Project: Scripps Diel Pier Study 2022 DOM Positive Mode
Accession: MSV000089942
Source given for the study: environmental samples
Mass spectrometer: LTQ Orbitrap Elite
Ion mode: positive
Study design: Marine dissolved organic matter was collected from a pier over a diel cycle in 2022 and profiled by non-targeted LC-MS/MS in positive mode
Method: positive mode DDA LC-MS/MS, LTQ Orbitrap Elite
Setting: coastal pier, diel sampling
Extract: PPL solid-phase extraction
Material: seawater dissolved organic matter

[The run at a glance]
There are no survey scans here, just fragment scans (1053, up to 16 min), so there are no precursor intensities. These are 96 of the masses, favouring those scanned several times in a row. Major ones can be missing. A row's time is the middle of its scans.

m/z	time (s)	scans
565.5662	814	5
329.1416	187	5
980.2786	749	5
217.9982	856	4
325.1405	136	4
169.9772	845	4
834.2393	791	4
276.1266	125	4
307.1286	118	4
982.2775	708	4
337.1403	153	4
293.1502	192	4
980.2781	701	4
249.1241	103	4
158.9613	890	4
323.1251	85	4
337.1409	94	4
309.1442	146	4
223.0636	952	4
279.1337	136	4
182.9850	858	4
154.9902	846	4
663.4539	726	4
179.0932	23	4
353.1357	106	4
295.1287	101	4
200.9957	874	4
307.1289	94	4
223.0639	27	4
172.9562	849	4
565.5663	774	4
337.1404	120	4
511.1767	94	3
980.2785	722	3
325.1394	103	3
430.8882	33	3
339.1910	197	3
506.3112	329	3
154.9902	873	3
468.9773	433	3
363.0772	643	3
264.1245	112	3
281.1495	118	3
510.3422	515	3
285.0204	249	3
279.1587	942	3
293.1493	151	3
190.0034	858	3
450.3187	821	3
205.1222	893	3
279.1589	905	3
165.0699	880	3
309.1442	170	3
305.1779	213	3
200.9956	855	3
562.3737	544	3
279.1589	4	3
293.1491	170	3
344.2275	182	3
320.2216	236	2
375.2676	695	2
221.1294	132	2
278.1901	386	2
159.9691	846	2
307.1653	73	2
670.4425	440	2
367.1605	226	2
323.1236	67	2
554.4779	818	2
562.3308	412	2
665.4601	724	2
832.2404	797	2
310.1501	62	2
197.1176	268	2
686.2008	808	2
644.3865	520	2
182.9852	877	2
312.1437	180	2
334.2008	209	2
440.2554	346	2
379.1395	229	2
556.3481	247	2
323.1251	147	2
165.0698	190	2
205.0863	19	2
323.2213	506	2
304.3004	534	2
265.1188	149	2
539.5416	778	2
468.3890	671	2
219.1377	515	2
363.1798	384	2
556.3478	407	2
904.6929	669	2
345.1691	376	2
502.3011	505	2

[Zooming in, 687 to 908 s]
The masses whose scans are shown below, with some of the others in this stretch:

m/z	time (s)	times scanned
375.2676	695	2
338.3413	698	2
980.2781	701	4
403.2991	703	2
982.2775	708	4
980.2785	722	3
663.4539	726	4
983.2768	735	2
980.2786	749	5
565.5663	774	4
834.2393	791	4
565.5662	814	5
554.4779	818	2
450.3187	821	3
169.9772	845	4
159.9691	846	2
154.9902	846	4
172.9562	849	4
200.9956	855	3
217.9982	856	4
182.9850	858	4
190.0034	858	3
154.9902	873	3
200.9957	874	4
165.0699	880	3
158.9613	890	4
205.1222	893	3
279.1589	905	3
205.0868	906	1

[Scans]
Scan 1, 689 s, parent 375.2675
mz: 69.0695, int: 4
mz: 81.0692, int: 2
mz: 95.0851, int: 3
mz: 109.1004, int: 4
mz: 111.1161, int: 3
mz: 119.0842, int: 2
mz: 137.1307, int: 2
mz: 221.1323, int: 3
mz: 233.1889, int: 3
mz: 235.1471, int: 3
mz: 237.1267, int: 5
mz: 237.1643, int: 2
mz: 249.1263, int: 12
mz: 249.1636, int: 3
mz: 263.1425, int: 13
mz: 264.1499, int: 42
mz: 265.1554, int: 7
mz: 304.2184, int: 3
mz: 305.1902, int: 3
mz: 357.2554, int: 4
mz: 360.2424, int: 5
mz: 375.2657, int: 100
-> Best ion formula, uncertain: C27H35O+. Confidence 0.65.
Peak formulas, by exact mass:
- 69.0695 = C5H9+
- 81.0692 = C6H9+
- 95.0851 = C7H11+
- 109.1004 = C8H13+
- 111.1161 = C8H15+
- 119.0842 = C9H11+
- 221.1323 = C17H17+
- 233.1889 = C16H25O+
- 235.1471 = C18H19+
- 237.1267 = C17H17O+
- 249.1263 = C18H17O+
- 249.1636 = C19H21+
- 263.1425 = C19H19O+
- 264.1499 = C19H20O+•
- 357.2554 = C27H33+
- 360.2424 = C26H32O+•
- 375.2657 = C27H35O+ (precursor)

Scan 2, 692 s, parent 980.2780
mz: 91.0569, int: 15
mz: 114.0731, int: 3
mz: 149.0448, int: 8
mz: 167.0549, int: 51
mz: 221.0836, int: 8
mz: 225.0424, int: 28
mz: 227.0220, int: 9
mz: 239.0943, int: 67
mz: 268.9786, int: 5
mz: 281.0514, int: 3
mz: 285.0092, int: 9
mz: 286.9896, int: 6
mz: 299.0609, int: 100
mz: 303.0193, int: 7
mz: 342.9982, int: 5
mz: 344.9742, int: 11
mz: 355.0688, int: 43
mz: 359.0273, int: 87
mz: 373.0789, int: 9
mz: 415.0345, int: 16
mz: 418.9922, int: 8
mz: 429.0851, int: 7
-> Reads as siloxane background ion. Confidence 0.95.

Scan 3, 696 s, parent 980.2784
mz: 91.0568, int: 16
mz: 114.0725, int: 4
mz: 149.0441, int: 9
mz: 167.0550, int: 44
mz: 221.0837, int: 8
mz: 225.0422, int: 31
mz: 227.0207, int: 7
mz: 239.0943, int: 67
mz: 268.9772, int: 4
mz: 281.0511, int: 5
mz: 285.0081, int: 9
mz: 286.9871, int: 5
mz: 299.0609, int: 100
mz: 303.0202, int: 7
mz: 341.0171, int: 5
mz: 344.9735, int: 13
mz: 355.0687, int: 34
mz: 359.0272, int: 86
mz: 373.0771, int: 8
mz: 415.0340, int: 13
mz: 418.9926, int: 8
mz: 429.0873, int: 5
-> Reads as siloxane background ion. Confidence 0.95.

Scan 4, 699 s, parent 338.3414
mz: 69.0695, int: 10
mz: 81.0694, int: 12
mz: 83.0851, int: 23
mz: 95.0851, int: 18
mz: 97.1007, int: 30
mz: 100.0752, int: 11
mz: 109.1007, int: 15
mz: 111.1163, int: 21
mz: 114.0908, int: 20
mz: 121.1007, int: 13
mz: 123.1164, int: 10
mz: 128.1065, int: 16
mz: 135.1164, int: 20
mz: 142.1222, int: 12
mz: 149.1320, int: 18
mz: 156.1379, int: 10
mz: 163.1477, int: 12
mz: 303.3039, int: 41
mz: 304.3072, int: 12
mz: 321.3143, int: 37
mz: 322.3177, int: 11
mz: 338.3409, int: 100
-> Likely formula C22H43NO ([M+H]+, ion C22H44NO+). Confidence 0.99. Likely class: Fatty Acyls.
Peak formulas, by exact mass:
- 69.0695 = C5H9+
- 81.0694 = C6H9+
- 83.0851 = C6H11+
- 95.0851 = C7H11+
- 97.1007 = C7H13+
- 100.0752 = C5H10NO+
- 109.1007 = C8H13+
- 111.1163 = C8H15+
- 114.0908 = C6H12NO+
- 121.1007 = C9H13+
- 123.1164 = C9H15+
- 128.1065 = C7H14NO+
- 135.1164 = C10H15+
- 142.1222 = C8H16NO+
- 149.1320 = C11H17+
- 156.1379 = C9H18NO+
- 163.1477 = C12H19+
- 303.3039 = C22H39+
- 321.3143 = C22H41O+
- 338.3409 = C22H44NO+ (precursor)

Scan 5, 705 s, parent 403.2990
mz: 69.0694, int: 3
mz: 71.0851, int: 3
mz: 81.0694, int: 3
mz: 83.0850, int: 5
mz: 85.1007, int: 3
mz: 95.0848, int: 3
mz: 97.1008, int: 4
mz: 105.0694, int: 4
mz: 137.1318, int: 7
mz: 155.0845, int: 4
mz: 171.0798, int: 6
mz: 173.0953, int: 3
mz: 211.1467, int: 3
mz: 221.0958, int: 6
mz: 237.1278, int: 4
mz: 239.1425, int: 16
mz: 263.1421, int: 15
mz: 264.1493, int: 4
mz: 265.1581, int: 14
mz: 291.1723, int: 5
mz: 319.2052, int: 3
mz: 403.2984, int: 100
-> The ion is best explained as C29H39O+.
Peak formulas, by exact mass:
- 69.0694 = C5H9+
- 71.0851 = C5H11+
- 81.0694 = C6H9+
- 83.0850 = C6H11+
- 85.1007 = C6H13+
- 95.0848 = C7H11+
- 97.1008 = C7H13+
- 105.0694 = C8H9+
- 137.1318 = C10H17+
- 155.0845 = C12H11+
- 171.0798 = C12H11O+
- 173.0953 = C12H13O+
- 211.1467 = C16H19+
- 221.0958 = C16H13O+
- 239.1425 = C17H19O+
- 263.1421 = C19H19O+
- 264.1493 = C19H20O+•
- 265.1581 = C19H21O+
- 291.1723 = C21H23O+
- 319.2052 = C23H27O+
- 403.2984 = C29H39O+ (precursor)

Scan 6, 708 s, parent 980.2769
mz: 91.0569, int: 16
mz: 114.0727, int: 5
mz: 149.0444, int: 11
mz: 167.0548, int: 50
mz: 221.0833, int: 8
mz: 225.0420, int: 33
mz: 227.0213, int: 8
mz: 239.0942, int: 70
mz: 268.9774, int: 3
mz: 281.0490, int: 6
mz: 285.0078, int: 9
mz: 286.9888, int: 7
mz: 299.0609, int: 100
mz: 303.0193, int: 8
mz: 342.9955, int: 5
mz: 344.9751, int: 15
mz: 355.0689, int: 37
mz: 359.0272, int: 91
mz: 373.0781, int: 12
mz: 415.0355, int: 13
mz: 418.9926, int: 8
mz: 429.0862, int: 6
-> Reads as siloxane background ion. Confidence 0.95.

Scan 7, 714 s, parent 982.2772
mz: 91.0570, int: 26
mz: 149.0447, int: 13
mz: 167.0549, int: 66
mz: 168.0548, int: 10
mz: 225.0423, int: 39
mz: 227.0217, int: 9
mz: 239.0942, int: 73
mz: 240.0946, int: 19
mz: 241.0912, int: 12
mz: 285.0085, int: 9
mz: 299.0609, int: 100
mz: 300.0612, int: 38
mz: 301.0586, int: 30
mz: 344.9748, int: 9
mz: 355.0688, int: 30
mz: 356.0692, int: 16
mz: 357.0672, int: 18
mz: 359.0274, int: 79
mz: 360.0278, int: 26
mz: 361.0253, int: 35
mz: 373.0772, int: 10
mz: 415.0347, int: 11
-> Reads as siloxane background ion. Confidence 0.95.

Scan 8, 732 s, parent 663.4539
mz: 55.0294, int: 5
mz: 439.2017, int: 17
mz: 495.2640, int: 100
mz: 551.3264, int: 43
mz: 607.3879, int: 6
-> [M+H]+ of Tris(2,4-di-tert-butylphenyl)phosphate (C42H63O4P); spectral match. CC(C)(C)c1ccc(OP(=O)(Oc2ccc(C(C)(C)C)cc2C(C)(C)C)Oc2ccc(C(C)(C)C)cc2C(C)(C)C)c(C(C)(C)C)c1 Isomers are not excluded. Belongs to Organic acids and derivatives / Organic phosphoric acids and derivatives.
Peak formulas, by exact mass:
- 439.2017 = C26H32O4P+
- 495.2640 = C30H40O4P+
- 551.3264 = C34H48O4P+
- 607.3879 = C38H56O4P+

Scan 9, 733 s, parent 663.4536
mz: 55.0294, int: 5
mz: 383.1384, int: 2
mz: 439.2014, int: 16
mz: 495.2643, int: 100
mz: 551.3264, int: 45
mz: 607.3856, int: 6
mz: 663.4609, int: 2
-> Tris(2,4-di-tert-butylphenyl)phosphate, C42H63O4P, [M+H]+, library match (level 2). SMILES CC(C)(C)c1ccc(OP(=O)(Oc2ccc(C(C)(C)C)cc2C(C)(C)C)Oc2ccc(C(C)(C)C)cc2C(C)(C)C)c(C(C)(C)C)c1. (Organic phosphoric acids and derivatives).
Peak formulas, by exact mass:
- 383.1384 = C22H24O4P+
- 439.2014 = C26H32O4P+
- 495.2643 = C30H40O4P+
- 551.3264 = C34H48O4P+

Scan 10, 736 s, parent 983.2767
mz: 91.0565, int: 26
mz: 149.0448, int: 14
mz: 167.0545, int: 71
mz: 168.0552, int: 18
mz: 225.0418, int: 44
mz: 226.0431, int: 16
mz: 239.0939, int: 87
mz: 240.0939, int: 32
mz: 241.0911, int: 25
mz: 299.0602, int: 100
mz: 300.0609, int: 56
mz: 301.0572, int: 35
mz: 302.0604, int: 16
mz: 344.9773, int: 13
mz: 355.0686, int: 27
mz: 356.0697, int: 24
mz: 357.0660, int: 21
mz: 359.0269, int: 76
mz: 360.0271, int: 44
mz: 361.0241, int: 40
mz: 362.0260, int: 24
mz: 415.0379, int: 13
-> Reads as siloxane background ion. Confidence 0.95.

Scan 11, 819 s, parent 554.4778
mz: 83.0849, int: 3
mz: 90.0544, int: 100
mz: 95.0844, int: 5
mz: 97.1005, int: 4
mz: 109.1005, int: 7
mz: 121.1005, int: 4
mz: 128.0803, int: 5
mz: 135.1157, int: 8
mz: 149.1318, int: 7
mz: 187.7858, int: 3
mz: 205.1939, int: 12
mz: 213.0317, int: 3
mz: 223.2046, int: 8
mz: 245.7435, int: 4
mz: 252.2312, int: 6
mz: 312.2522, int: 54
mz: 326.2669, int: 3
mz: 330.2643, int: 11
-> Likely formula C33H63NO5 ([M+H]+, ion C33H64NO5+). Confidence 0.99. Likely class: Carboxylic acids and derivatives.
Peak formulas, by exact mass:
- 90.0544 = C3H8NO2+
- 95.0844 = C7H11+
- 109.1005 = C8H13+
- 135.1157 = C10H15+
- 149.1318 = C11H17+
- 205.1939 = C15H25+
- 223.2046 = C15H27O+
- 252.2312 = C16H30NO+
- 312.2522 = C18H34NO3+
Ranked candidates for C33H63NO5 [M+H]+:
- COC(=O)CNC(=O)CC(CCCCCCCCCC(C)C)OC(=O)CCCCCCCCCCCC(C)C (in silico), p=0.21
- not listed, p=0.79

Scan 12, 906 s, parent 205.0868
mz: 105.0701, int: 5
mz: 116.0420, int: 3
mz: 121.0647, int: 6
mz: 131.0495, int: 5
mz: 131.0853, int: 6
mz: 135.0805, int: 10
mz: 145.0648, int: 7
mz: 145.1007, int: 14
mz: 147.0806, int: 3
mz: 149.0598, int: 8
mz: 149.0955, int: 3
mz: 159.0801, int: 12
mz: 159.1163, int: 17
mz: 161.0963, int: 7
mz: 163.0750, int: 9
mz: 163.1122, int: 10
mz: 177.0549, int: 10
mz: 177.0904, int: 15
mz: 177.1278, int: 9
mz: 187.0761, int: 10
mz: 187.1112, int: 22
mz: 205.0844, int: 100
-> Ion formula C12H13O3+; adduct and structure open. Confidence 0.99.
Peak formulas, by exact mass:
- 105.0701 = C8H9+
- 121.0647 = C8H9O+
- 131.0495 = C9H7O+
- 131.0853 = C10H11+
- 135.0805 = C9H11O+
- 145.0648 = C10H9O+
- 147.0806 = C10H11O+
- 149.0598 = C9H9O2+
- 149.0955 = C10H13O+
- 159.0801 = C11H11O+
- 161.0963 = C11H13O+
- 163.0750 = C10H11O2+
- 177.0549 = C10H9O3+
- 177.0904 = C11H13O2+
- 205.0844 = C12H13O3+ (precursor)

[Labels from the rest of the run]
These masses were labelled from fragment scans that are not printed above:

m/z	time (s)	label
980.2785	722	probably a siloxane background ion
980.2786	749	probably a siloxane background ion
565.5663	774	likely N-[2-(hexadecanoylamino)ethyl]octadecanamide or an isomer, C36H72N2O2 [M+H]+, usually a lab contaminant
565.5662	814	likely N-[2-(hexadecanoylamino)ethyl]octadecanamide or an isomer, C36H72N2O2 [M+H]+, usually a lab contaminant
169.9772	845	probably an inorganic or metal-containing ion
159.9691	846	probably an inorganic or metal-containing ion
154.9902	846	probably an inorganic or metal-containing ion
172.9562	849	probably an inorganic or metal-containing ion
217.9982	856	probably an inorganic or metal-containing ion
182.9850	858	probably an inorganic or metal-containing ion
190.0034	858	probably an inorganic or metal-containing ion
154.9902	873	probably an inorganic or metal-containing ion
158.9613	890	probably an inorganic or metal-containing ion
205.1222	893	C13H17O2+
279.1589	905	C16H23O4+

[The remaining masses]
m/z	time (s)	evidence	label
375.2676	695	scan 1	tentatively C27H35O+
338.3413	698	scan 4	probably C22H43NO [M+H]+
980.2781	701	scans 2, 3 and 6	probably a siloxane background ion
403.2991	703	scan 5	C29H39O+
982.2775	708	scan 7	probably a siloxane background ion
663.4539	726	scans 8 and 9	putatively Tris(2,4-di-tert-butylphenyl)phosphate, C42H63O4P [M+H]+, usually a lab contaminant
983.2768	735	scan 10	probably a siloxane background ion
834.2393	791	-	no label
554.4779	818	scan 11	probably C33H63NO5 [M+H]+
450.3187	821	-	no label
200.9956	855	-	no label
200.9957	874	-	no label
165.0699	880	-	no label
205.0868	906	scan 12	C12H13O3+